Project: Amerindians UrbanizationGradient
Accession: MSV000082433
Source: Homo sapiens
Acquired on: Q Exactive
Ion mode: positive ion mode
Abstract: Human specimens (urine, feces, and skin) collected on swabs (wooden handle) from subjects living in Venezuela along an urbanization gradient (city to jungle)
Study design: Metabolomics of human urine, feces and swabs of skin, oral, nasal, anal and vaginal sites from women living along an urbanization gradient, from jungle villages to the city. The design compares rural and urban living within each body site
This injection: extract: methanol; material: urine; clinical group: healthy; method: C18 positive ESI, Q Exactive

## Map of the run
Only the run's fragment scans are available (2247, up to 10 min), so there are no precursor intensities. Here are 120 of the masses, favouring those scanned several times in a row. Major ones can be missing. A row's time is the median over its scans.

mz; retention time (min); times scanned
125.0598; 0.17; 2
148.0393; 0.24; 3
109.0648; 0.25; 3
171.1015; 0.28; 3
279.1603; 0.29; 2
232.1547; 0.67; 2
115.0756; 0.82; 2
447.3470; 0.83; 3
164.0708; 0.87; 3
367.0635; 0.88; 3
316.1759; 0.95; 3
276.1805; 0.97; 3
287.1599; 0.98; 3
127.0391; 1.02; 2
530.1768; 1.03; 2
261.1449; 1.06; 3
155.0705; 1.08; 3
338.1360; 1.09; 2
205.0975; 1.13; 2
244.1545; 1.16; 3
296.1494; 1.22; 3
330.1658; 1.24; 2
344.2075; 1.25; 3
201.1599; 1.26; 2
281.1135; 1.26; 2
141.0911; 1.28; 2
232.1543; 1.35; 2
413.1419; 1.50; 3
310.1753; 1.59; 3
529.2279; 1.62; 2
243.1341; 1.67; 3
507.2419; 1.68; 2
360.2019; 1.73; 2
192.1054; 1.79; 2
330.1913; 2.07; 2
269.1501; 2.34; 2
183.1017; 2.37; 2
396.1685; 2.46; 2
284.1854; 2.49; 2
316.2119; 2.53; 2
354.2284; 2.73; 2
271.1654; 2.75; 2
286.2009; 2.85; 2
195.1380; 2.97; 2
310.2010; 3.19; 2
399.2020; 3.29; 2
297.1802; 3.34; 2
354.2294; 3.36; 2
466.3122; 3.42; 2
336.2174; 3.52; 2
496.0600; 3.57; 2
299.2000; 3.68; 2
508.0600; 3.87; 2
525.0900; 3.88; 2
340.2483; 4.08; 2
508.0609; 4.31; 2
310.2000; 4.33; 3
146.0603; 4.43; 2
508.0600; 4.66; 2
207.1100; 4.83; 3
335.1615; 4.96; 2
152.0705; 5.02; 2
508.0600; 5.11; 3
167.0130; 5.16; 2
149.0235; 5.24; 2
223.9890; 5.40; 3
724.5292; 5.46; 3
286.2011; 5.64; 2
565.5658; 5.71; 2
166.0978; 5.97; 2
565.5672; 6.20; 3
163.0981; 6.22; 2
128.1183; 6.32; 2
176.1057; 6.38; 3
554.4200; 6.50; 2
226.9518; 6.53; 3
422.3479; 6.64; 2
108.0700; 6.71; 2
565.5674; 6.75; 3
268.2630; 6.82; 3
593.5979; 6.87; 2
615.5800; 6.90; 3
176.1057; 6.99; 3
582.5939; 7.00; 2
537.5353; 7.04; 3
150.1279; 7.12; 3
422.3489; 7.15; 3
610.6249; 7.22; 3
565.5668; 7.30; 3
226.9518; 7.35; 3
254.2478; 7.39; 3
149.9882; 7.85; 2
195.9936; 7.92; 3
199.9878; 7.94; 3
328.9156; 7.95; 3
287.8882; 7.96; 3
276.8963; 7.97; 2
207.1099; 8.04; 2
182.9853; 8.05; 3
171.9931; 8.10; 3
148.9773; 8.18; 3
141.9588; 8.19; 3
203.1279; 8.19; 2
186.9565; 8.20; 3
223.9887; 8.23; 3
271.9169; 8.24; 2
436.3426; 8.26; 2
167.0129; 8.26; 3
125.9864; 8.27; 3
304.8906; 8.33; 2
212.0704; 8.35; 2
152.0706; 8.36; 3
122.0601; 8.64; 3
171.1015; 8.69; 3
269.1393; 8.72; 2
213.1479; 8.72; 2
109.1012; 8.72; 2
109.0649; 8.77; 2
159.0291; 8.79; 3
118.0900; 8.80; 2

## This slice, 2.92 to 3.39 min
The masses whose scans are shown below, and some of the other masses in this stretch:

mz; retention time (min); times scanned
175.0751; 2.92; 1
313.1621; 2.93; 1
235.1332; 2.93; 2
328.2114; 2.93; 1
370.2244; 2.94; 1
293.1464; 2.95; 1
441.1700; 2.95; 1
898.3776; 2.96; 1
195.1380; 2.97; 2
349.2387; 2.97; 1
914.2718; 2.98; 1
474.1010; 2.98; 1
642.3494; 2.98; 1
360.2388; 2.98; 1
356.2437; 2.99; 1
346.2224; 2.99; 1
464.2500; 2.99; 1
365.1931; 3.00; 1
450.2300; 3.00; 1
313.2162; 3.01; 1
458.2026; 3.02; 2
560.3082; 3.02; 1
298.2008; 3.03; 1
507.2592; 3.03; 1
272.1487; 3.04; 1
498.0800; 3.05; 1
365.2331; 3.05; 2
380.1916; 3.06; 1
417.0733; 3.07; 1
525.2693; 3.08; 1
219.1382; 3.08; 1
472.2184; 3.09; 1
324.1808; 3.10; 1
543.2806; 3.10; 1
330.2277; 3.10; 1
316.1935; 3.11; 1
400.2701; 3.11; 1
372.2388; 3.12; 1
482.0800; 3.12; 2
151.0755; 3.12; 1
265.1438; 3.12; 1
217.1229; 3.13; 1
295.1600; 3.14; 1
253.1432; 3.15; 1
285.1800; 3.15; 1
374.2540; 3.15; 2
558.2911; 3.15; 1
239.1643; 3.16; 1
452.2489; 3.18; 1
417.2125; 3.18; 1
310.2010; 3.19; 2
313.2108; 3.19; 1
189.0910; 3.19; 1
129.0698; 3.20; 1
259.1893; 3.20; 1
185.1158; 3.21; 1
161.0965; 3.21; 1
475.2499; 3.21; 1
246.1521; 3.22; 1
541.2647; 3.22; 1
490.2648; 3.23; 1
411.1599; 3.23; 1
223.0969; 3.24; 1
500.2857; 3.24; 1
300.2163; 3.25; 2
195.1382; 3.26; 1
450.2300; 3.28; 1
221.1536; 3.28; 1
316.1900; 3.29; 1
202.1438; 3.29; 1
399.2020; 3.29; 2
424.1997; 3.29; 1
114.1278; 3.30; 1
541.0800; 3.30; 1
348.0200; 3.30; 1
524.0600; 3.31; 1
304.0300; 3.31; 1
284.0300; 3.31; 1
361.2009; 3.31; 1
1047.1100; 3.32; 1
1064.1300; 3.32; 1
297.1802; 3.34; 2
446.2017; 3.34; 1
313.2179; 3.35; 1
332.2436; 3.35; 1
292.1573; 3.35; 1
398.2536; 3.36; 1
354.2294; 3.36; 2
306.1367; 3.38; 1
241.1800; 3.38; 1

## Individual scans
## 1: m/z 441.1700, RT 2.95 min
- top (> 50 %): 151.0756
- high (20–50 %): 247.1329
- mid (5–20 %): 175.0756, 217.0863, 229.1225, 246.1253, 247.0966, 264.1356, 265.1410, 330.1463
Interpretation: Candidate ion formulas, none certain: C20H29N2O7S+ 0.28.

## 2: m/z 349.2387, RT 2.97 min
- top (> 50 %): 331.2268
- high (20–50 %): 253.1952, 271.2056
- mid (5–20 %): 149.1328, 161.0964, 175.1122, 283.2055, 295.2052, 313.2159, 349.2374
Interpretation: [M+H]+ of C21H32O4; best candidate, uncertain: Alfadolone, CC12CC(=O)C3C(CCC4CC(O)CCC43C)C1CCC2C(=O)CO. (p = 0.54). Class: Steroids and steroid derivatives.
Structure candidates for C21H32O4 [M+H]+, most likely first: Alfadolone, CC12CC(=O)C3C(CCC4CC(O)CCC43C)C1CCC2C(=O)CO 54% | CC(=O)C1(O)CCC2C3CCC4CC(O)CCC4(C)C3C(=O)CC21C 19% | CC12CCC3C(CCC4=CC(=O)CC(O)C43C)C1CCC2C(O)CO 5% | CC(=O)C1CCC2C3CCC4CC(O)C(O)CC4(C)C3C(=O)CC12C 3% | none of these 19%
Peak assignments: 149.1328 = C11H17+ | 161.0964 = C11H13O+ | 175.1122 = C12H15O+ | 253.1952 = C19H25+ | 271.2056 = C19H27O+ | 283.2055 = C20H27O+ | 295.2052 = C21H27O+ | 313.2159 = C21H29O2+ | 331.2268 = C21H31O3+ | 349.2374 = precursor

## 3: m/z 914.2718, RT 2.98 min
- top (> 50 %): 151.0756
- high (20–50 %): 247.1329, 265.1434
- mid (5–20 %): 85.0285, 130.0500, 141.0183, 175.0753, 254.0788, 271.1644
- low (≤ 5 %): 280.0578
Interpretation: Low-mass fragments fit 130.0500 C5H8NO3+, 85.0285 C4H5O2+.

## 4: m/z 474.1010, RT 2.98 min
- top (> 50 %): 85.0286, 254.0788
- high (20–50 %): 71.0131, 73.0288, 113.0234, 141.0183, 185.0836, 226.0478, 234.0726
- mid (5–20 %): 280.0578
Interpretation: Low-mass fragments fit 113.0234 C5H5O3+, 85.0286 C4H5O2+, 73.0288 C3H5O2+, 71.0131 C3H3O2+. Candidate ion formulas, none certain: C20H21NNaO11+ 0.24.

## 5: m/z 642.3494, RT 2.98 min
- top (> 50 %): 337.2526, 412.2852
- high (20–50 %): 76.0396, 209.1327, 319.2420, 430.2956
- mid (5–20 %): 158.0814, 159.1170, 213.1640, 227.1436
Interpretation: Tentatively CC(CCC(=O)NCC(=O)O)C1CCC2C3C(O)CC4CC(OC5OC(C(=O)O)C(O)C(O)C5O)CCC4(C)C3CC(O)C12C or a related isomer (C32H51NO12, [M+H]+). (p = 0.52). Class: Steroids and steroid derivatives.
Structure candidates for C32H51NO12 [M+H]+, most likely first: CC(CCC(=O)NCC(=O)O)C1CCC2C3C(O)CC4CC(OC5OC(C(=O)O)C(O)C(O)C5O)CCC4(C)C3CC(O)C12C 13% | CC(CCC(=O)NCC(=O)O)C1CCC2C3CCC4CC(OC5OC(C(=O)O)C(O)C(O)C5O)CC(O)C4(C)C3CC(O)C12C 4% | CC(CCC(=O)NCC(=O)O)C1CCC2C3C(O)CC4CC(O)CCC4(C)C3CC(OC3OC(C(=O)O)C(O)C(O)C3O)C12C (in silico) 3% | none of these 80%
Peak assignments: 76.0396 = C2H6NO2+ | 158.0814 = C7H12NO3+ | 159.1170 = C12H15+ | 209.1327 = C16H17+ | 213.1640 = C16H21+ | 227.1436 = C16H19O+ | 319.2420 = C24H31+ | 337.2526 = C24H33O+ | 412.2852 = C26H38NO3+ | 430.2956 = C26H40NO4+

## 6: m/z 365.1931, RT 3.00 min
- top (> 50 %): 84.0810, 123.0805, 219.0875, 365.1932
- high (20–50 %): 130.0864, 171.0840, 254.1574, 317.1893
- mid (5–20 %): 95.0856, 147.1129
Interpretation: Neutral losses: CH4S to 317.1893. Candidate ion formulas, none certain: C16H33N2O3S2+ 0.51. The first would be C16H32N2O3S2 as [M+H]+. Under C16H33N2O3S2+: fragment formulas: 317.1893 C15H29N2O3S+, 254.1574 C14H24NOS+, 219.0875 C10H19OS2+, 171.0840 C9H15OS+, 147.1129 C6H15N2O2+, 130.0864 C6H12NO2+, 123.0805 C8H11O+, 95.0856 C7H11+, 84.0810 C5H10N+.

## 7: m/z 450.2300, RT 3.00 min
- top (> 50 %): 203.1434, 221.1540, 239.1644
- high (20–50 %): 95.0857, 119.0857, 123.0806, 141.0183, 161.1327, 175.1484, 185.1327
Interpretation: Low-mass fragments fit 161.1327 C12H17+, 123.0806 C8H11O+, 119.0857 C9H11+, 95.0857 C7H11+. Candidate ion formulas, none certain: C27H32NO5+ 0.13.

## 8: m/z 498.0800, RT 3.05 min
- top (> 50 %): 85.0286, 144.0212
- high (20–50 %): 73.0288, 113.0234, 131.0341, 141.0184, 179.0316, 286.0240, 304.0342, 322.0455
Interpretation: Low-mass fragments fit 113.0234 C5H5O3+, 85.0286 C4H5O2+, 73.0288 C3H5O2+. Candidate ion formulas, none certain: C25H17NNaO9+ 0.08.

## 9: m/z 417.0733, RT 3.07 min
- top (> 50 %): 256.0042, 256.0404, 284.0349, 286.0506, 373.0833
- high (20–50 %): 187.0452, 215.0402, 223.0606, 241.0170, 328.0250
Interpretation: Neutral losses: CO2 to 373.0833.

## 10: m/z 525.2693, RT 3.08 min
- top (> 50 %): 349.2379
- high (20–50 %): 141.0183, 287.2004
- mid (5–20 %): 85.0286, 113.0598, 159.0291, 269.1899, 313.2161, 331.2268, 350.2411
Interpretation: Tentatively CC12CC(=O)C3C(CCC4CC(O)CCC43C)C1CCC2C(=O)COC1OC(C(=O)O)C(O)C(O)C1O or a related isomer (C27H40O10, [M+H]+). (p = 0.51). Class: Steroids and steroid derivatives.
Structure candidates for C27H40O10 [M+H]+, most likely first: CC12CC(=O)C3C(CCC4CC(O)CCC43C)C1CCC2C(=O)COC1OC(C(=O)O)C(O)C(O)C1O 28% | none of these 72%
Peak assignments: 85.0286 = C4H5O2+ | 113.0598 = C6H9O2+ | 141.0183 = C6H5O4+ | 159.0291 = C6H7O5+ | 269.1899 = C19H25O+ | 287.2004 = C19H27O2+ | 313.2161 = C21H29O2+ | 331.2268 = C21H31O3+ | 349.2379 = C21H33O4+

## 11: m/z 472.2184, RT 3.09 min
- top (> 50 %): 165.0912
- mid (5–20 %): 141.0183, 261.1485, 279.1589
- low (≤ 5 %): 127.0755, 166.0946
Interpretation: Likely alpha-CEHC glucuronide, Cc1c(C)c2c(c(C)c1OC1OC(C(=O)O)C(O)C(O)C1O)CCC(C)(CCC(=O)O)O2 or a close isomer (C22H30O10, [M+NH4]+). (p = 0.86). Class: Organooxygen compounds.
Structure candidates for C22H30O10 [M+NH4]+, most likely first: alpha-CEHC glucuronide, Cc1c(C)c2c(c(C)c1OC1OC(C(=O)O)C(O)C(O)C1O)CCC(C)(CCC(=O)O)O2 36% | none of these 64%
Peak assignments: 141.0183 = C6H5O4+ | 165.0912 = C10H13O2+ | 261.1485 = C16H21O3+ | 279.1589 = C16H23O4+

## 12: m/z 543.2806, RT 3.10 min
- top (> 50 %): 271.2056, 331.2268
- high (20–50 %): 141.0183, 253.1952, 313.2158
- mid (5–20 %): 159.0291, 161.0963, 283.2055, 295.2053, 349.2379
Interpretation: Ion C27H43O11+, likely [M+H]+ of C27H42O11; structure open. (p = 0.91). Class: Steroids and steroid derivatives.
Structure candidates for C27H42O11 [M+H]+, most likely first: CC12CCC(OC3OC(C(=O)O)C(O)C(O)C3O)CC1CCC1C2C(=O)CC2(C)C1CCC2(O)C(O)CO 23% | Cortolone-3-glucuronide, CC12CC(OC3OC(C(=O)O)C(O)C(O)C3O)CCC1CCC1C2C(=O)CC2(C)C1CCC2(O)C(O)CO 13% | CC12CCC(O)CC1CCC1C2C(O)CC2(C)C1CCC2(O)C(=O)COC1OC(C(=O)O)C(O)C(O)C1O 5% | none of these 59%
Peak assignments: 141.0183 = C6H5O4+ | 159.0291 = C6H7O5+ | 161.0963 = C11H13O+ | 253.1952 = C19H25+ | 271.2056 = C19H27O+ | 283.2055 = C20H27O+ | 295.2053 = C21H27O+ | 313.2158 = C21H29O2+ | 331.2268 = C21H31O3+ | 349.2379 = C21H33O4+

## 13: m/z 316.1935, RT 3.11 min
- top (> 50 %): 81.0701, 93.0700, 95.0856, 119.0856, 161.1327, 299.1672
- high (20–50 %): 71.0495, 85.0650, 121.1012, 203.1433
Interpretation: Ion formula probably C16H30NO3S+. (p = 0.78).
Peak assignments: 71.0495 = C4H7O+ | 81.0701 = C6H9+ | 85.0650 = C5H9O+ | 93.0700 = C7H9+ | 95.0856 = C7H11+ | 119.0856 = C9H11+ | 121.1012 = C9H13+ | 161.1327 = C12H17+ | 203.1433 = C14H19O+ | 299.1672 = C16H27O3S+

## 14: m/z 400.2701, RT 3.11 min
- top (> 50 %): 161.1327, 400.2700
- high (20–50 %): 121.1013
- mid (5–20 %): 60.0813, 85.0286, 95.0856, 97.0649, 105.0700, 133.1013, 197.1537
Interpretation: Tentatively the lipid CAR 14:2;O2 (C21H37NO6, [M+H]+). (p = 0.59).
Peak assignments: 60.0813 = C3H10N+ | 85.0286 = C4H5O2+ | 95.0856 = C7H11+ | 97.0649 = C6H9O+ | 105.0700 = C8H9+ | 121.1013 = C9H13+ | 133.1013 = C10H13+ | 161.1327 = C12H17+ | 197.1537 = C12H21O2+ | 400.2700 = precursor

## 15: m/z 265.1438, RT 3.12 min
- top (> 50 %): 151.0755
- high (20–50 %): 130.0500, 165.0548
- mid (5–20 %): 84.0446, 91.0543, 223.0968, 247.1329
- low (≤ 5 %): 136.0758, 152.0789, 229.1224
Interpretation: [M+H]+ of C15H20O4; best candidate, uncertain: Gamma-CEHC, Cc1c(O)cc2c(c1C)OC(C)(CCC(=O)O)CC2. (p = 0.64).
Structure candidates for C15H20O4 [M+H]+, most likely first: Gamma-CEHC, Cc1c(O)cc2c(c1C)OC(C)(CCC(=O)O)CC2 64% | Cc1cc(O)c(C)c2c1OC(C)(CCC(=O)O)CC2 10% | none of these 26%
Peak assignments: 91.0543 = C7H7+ | 151.0755 = C9H11O2+ | 165.0548 = C9H9O3+ | 223.0968 = C12H15O4+ | 229.1224 = C15H17O2+ | 247.1329 = C15H19O3+

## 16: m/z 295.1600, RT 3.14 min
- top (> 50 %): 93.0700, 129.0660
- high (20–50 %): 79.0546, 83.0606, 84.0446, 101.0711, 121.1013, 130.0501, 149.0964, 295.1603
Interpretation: Low-mass fragments fit 130.0501 C5H8NO3+, 129.0660 C5H9N2O2+, 101.0711 C4H9N2O+, 93.0700 C7H9+, 84.0446 C4H6NO+, 83.0606 C4H7N2+, 79.0546 C6H7+.

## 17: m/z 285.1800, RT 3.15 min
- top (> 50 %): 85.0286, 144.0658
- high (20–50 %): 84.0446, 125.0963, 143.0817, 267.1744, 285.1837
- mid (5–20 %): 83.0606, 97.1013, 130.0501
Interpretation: Ion C14H25N2O4+, likely [M+H]+ of C14H24N2O4; structure open. (p = 0.72).
Peak assignments: 83.0606 = C4H7N2+ | 84.0446 = C4H6NO+ | 85.0286 = C4H5O2+ | 97.1013 = C7H13+ | 125.0963 = C8H13O+ | 130.0501 = C5H8NO3+ | 143.0817 = C6H11N2O2+ | 144.0658 = C6H10NO3+ | 285.1837 = precursor

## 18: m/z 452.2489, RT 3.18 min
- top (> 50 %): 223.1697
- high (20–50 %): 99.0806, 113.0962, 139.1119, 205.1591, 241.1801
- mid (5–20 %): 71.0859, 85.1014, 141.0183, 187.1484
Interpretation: Ion C20H38NO10+, likely [M+NH4]+ of C20H34O10; structure open. (p = 0.95).
Peak assignments: 71.0859 = C5H11+ | 85.1014 = C6H13+ | 99.0806 = C6H11O+ | 113.0962 = C7H13O+ | 139.1119 = C9H15O+ | 141.0183 = C6H5O4+ | 187.1484 = C14H19+ | 205.1591 = C14H21O+ | 223.1697 = C14H23O2+ | 241.1801 = C14H25O3+

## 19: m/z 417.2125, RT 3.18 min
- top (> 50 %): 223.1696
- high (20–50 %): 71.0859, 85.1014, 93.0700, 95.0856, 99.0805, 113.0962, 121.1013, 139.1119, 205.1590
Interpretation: Comes out with scan 18, and together they fit one molecule, C20H34O10, as [M+NH4]+ there and [M+H-H2O]+ here. That would make the ion C20H33O9+.
Peak assignments: 71.0859 = C5H11+ | 85.1014 = C6H13+ | 93.0700 = C7H9+ | 95.0856 = C7H11+ | 99.0805 = C6H11O+ | 113.0962 = C7H13O+ | 121.1013 = C9H13+ | 139.1119 = C9H15O+ | 205.1590 = C14H21O+ | 223.1696 = C14H23O2+

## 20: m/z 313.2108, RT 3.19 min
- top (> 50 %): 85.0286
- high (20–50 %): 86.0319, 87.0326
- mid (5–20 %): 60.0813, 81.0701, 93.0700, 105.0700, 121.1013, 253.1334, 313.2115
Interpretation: Low-mass fragments fit 121.1013 C9H13+, 105.0700 C8H9+, 93.0700 C7H9+, 85.0286 C4H5O2+, 81.0701 C6H9+, 60.0813 C3H10N+.

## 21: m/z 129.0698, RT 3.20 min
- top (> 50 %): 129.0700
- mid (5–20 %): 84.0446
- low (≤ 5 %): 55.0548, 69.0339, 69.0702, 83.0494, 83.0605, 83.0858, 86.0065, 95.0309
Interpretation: Ion formula probably C10H9+. Possibly formed in the source.

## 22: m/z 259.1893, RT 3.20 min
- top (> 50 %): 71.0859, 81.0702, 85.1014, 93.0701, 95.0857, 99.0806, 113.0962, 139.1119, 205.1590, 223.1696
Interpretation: Tentatively the lipid FA 14:1;O2 (C14H26O4, [M+H]+). (p = 0.51).
Peak assignments: 71.0859 = C5H11+ | 81.0702 = C6H9+ | 85.1014 = C6H13+ | 93.0701 = C7H9+ | 95.0857 = C7H11+ | 99.0806 = C6H11O+ | 113.0962 = C7H13O+ | 139.1119 = C9H15O+ | 205.1590 = C14H21O+ | 223.1696 = C14H23O2+

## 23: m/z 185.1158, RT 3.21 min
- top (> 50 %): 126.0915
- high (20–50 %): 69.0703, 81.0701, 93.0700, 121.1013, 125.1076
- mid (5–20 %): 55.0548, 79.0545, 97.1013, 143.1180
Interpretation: Low-mass fragments fit 143.1180 C7H15N2O+, 126.0915 C7H12NO+, 125.1076 C7H13N2+, 121.1013 C9H13+, 97.1013 C7H13+, 93.0700 C7H9+, 81.0701 C6H9+, 79.0545 C6H7+, 69.0703 C5H9+, 55.0548 C4H7+.

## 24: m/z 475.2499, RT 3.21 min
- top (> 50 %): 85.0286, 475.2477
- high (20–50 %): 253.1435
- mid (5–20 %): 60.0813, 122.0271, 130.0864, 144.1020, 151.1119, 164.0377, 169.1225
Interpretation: Ion C22H39N2O7S+, likely [M+H]+ of C22H38N2O7S; structure open. (p = 0.79).
Structure candidates for C22H38N2O7S [M+H]+, most likely first: CCCCCC=CC(CC(=O)OC(CC(=O)[O-])C[N+](C)(C)C)SCC(NC(C)=O)C(=O)O (in silico) 17% | none of these 83%
Peak assignments: 60.0813 = C3H10N+ | 85.0286 = C4H5O2+ | 122.0271 = C3H8NO2S+ | 130.0864 = C6H12NO2+ | 144.1020 = C7H14NO2+ | 151.1119 = C10H15O+ | 164.0377 = C5H10NO3S+ | 169.1225 = C10H17O2+ | 253.1435 = C14H21O4+ | 475.2477 = precursor

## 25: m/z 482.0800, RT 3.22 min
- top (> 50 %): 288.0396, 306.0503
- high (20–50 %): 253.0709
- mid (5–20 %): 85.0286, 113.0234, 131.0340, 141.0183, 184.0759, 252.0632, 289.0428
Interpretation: Low-mass fragments fit 113.0234 C5H5O3+, 85.0286 C4H5O2+. Candidate ion formulas, none certain: C15H21N3O13P+ 0.18; C17H24NO11S2+ 0.18.

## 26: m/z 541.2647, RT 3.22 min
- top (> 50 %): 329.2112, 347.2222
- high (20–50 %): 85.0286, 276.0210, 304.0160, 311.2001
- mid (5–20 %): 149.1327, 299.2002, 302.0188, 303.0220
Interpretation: Tentatively CC12CCC(OC3OC(C(=O)O)C(O)C(O)C3O)CC1CCC1C2C(=O)CC2(C)C1CCC2(O)C(=O)CO or a related isomer (C27H40O11, [M+H]+). (p = 0.51).
Structure candidates for C27H40O11 [M+H]+, most likely first: CC12CCC(OC3OC(C(=O)O)C(O)C(O)C3O)CC1CCC1C2C(=O)CC2(C)C1CCC2(O)C(=O)CO 33% | CC12CCC(O)CC1CCC1C2C(=O)CC2(C)C1CCC2(O)C(=O)COC1OC(C(=O)O)C(O)C(O)C1O 23% | none of these 44%
Peak assignments: 85.0286 = C4H5O2+ | 149.1327 = C11H17+ | 299.2002 = C20H27O2+ | 311.2001 = C21H27O2+ | 329.2112 = C21H29O3+ | 347.2222 = C21H31O4+

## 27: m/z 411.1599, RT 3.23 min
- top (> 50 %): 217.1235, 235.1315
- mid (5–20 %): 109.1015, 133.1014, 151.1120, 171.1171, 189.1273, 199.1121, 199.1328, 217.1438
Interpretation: Low-mass fragments fit 171.1171 C13H15+, 151.1120 C10H15O+, 133.1014 C10H13+, 109.1015 C8H13+.

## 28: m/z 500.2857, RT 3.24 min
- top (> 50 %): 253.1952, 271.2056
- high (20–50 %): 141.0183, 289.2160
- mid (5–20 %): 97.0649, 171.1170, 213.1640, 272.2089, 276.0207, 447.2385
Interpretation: Tentatively 11-beta-hydroxyandrosterone-3-glucuronide, CC12CC(O)C3C(CCC4CC(OC5OC(C(=O)O)C(O)C(O)C5O)CCC43C)C1CCC2=O or a related isomer (C25H38O9, [M+NH4]+). (p = 0.51). Class: Steroids and steroid derivatives.
Structure candidates for C25H38O9 [M+NH4]+, most likely first: 11-beta-hydroxyandrosterone-3-glucuronide, CC12CC(O)C3C(CCC4CC(OC5OC(C(=O)O)C(O)C(O)C5O)CCC43C)C1CCC2=O 41% | CC12CCC3C(CCC4CC(OC5OC(C(=O)O)C(O)C(O)C5O)CC(O)C43C)C1CCC2=O 7% | none of these 52%
Peak assignments: 97.0649 = C6H9O+ | 141.0183 = C6H5O4+ | 171.1170 = C13H15+ | 213.1640 = C16H21+ | 253.1952 = C19H25+ | 271.2056 = C19H27O+ | 289.2160 = C19H29O2+ | 447.2385 = C25H35O7+

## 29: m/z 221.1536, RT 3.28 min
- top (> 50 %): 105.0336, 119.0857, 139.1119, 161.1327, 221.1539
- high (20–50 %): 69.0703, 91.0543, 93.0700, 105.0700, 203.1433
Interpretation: Composition C14H21O2+; not identified further. (p = 1.00).
Peak assignments: 69.0703 = C5H9+ | 91.0543 = C7H7+ | 93.0700 = C7H9+ | 105.0336 = C7H5O+ | 105.0700 = C8H9+ | 119.0857 = C9H11+ | 139.1119 = C9H15O+ | 161.1327 = C12H17+ | 203.1433 = C14H19O+ | 221.1539 = precursor

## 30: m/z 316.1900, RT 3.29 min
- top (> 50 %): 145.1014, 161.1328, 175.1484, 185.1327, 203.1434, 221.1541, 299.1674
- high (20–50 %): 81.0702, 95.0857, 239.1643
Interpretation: Ion formula probably C19H26NO3+. (p = 0.63).
Peak assignments: 81.0702 = C6H9+ | 95.0857 = C7H11+ | 145.1014 = C11H13+ | 161.1328 = C12H17+ | 175.1484 = C13H19+ | 185.1327 = C14H17+ | 203.1434 = C14H19O+ | 221.1541 = C14H21O2+ | 239.1643 = C14H23O3+

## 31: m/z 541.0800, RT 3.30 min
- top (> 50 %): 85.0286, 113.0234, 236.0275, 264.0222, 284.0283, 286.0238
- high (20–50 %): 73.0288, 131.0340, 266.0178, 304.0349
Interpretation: Low-mass fragments fit 113.0234 C5H5O3+, 85.0286 C4H5O2+, 73.0288 C3H5O2+.

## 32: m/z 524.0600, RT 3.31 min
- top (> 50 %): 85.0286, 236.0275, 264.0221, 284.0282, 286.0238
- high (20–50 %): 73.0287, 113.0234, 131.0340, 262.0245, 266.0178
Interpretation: Low-mass fragments fit 113.0234 C5H5O3+, 85.0286 C4H5O2+, 73.0287 C3H5O2+.

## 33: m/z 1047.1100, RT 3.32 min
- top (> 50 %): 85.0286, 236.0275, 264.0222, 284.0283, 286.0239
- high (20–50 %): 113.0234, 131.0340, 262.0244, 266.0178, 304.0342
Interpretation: Low-mass fragments fit 113.0234 C5H5O3+, 85.0286 C4H5O2+.

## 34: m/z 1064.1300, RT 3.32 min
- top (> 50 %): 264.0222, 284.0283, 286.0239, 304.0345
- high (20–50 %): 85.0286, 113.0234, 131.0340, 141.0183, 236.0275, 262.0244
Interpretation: Low-mass fragments fit 113.0234 C5H5O3+, 85.0286 C4H5O2+.

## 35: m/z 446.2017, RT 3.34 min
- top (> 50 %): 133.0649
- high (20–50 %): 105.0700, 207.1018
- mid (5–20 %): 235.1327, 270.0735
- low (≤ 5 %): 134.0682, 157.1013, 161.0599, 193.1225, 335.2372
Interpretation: Ion formula probably C20H32NO10+. This scan alone may not settle the call. (p = 0.72).
Peak assignments: 105.0700 = C8H9+ | 133.0649 = C9H9O+ | 161.0599 = C10H9O2+ | 207.1018 = C12H15O3+ | 235.1327 = C14H19O3+

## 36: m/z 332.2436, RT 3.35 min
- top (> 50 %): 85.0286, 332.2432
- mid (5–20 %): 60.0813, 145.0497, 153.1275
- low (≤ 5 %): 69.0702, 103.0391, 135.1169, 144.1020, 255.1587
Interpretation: [M+H]+ of CAR 10:0;O, C17H33NO5 (rule-based lipid annotation).
Peak assignments: 60.0813 = C3H10N+ | 85.0286 = C4H5O2+ | 103.0391 = C4H7O3+ | 135.1169 = C10H15+ | 145.0497 = C6H9O4+ | 153.1275 = C10H17O+ | 255.1587 = C14H23O4+ | 332.2432 = precursor

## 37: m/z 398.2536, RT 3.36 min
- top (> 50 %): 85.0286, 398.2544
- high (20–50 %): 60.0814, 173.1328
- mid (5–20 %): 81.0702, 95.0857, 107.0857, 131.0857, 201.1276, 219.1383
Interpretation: Level 3: CAR 14:3;O2 | C21H35NO6 | [M+H]+.
Peak assignments: 60.0814 = C3H10N+ | 81.0702 = C6H9+ | 85.0286 = C4H5O2+ | 95.0857 = C7H11+ | 107.0857 = C8H11+ | 131.0857 = C10H11+ | 173.1328 = C13H17+ | 201.1276 = C14H17O+ | 219.1383 = C14H19O2+ | 398.2544 = precursor

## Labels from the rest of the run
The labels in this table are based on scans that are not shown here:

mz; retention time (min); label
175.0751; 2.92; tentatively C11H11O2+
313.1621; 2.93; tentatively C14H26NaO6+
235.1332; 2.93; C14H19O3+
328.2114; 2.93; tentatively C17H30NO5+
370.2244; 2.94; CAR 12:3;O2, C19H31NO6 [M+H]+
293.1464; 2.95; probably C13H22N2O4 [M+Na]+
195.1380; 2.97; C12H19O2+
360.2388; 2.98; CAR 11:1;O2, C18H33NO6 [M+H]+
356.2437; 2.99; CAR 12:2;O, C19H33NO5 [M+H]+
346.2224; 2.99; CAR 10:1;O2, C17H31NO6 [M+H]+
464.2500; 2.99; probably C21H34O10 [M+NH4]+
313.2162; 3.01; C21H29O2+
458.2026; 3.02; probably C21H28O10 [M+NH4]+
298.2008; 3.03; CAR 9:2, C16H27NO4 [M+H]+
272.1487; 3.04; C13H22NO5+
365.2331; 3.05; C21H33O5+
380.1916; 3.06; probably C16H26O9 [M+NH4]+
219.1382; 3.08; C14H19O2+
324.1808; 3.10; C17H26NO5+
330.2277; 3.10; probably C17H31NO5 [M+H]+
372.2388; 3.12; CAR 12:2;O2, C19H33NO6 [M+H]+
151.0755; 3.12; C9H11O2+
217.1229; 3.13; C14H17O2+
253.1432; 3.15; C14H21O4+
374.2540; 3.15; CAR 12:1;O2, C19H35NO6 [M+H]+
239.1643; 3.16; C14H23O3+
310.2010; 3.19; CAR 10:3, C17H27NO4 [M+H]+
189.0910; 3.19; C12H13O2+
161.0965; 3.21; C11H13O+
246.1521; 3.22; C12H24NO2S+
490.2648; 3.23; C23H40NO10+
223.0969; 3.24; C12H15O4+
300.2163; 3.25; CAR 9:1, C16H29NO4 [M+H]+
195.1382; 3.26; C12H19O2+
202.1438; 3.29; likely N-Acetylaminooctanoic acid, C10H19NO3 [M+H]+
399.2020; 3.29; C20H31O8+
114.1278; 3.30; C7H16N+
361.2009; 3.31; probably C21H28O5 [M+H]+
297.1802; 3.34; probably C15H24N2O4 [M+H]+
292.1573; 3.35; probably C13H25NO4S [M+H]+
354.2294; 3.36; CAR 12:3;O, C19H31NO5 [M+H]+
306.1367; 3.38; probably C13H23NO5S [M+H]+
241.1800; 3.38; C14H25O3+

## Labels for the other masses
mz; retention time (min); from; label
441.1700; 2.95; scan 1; unknown
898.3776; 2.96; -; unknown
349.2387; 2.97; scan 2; tentatively Alfadolone, C21H32O4 [M+H]+
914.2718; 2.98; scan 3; unknown
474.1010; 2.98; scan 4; unknown
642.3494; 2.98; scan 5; tentatively CC(CCC(=O)NCC(=O)O)C1CCC2C3C(O)CC4CC(OC5OC(C(=O)O)C(O)C(O)C5O)CCC4(C)C3CC(O)C12C or an isomer, C32H51NO12 [M+H]+
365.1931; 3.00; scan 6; unknown
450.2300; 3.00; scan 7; unknown
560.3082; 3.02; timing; probably [M+NH4]+ of the molecule that gives 543.2806 (C27H42O11)
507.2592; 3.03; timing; probably [M+H-2H2O]+ of the molecule that gives 543.2806 (C27H42O11)
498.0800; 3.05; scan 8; unknown
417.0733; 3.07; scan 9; unknown
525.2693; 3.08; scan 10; tentatively CC12CC(=O)C3C(CCC4CC(O)CCC43C)C1CCC2C(=O)COC1OC(C(=O)O)C(O)C(O)C1O or an isomer, C27H40O10 [M+H]+
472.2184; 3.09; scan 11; likely alpha-CEHC glucuronide or an isomer, C22H30O10 [M+NH4]+
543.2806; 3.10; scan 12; probably C27H42O11 [M+H]+
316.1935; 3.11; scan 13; tentatively C16H30NO3S+
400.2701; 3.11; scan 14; tentatively CAR 14:2;O2, C21H37NO6 [M+H]+
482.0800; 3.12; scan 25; unknown
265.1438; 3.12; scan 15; tentatively Gamma-CEHC, C15H20O4 [M+H]+
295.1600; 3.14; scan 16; unknown
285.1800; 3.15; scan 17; probably C14H24N2O4 [M+H]+
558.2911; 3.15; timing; probably [M+NH4]+ of the molecule that gives 541.2647 (C27H40O11)
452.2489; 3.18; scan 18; probably C20H34O10 [M+NH4]+
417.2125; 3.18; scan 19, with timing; probably [M+H-H2O]+ of the molecule that gives 452.2489 (C20H34O10)
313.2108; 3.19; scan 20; unknown
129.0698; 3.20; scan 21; tentatively C10H9+
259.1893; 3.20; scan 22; tentatively FA 14:1;O2, C14H26O4 [M+H]+
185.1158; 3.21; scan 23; unknown
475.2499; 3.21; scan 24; probably C22H38N2O7S [M+H]+
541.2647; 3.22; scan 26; tentatively CC12CCC(OC3OC(C(=O)O)C(O)C(O)C3O)CC1CCC1C2C(=O)CC2(C)C1CCC2(O)C(=O)CO or an isomer, C27H40O11 [M+H]+
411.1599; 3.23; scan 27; unknown
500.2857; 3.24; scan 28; tentatively 11-beta-hydroxyandrosterone-3-glucuronide or an isomer, C25H38O9 [M+NH4]+
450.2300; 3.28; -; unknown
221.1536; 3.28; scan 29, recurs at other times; C14H21O2+ (perhaps background, or a peak's tail)
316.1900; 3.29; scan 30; tentatively C19H26NO3+
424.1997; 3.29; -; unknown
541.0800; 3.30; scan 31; unknown
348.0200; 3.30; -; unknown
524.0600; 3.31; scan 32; unknown
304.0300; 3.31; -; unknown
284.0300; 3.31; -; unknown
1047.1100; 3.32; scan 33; unknown
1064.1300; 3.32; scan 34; unknown
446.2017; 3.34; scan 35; tentatively C20H32NO10+
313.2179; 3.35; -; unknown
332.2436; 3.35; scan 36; CAR 10:0;O, C17H33NO5 [M+H]+
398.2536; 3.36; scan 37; CAR 14:3;O2, C21H35NO6 [M+H]+

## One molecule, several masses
- At 3.10 min, 3 masses probably come from one molecule, C27H42O11: 543.2806 [M+H]+, 560.3082 [M+NH4]+ and 507.2592 [M+H-2H2O]+.
- At 3.18 min, 2 masses probably come from one molecule, C20H34O10: 452.2489 [M+NH4]+ and 417.2125 [M+H-H2O]+.
- At 3.22 min, 2 masses probably come from one molecule, tentatively CC12CCC(OC3OC(C(=O)O)C(O)C(O)C3O)CC1CCC1C2C(=O)CC2(C)C1CCC2(O)C(=O)CO or an isomer (C27H40O11): 541.2647 [M+H]+ and 558.2911 [M+NH4]+.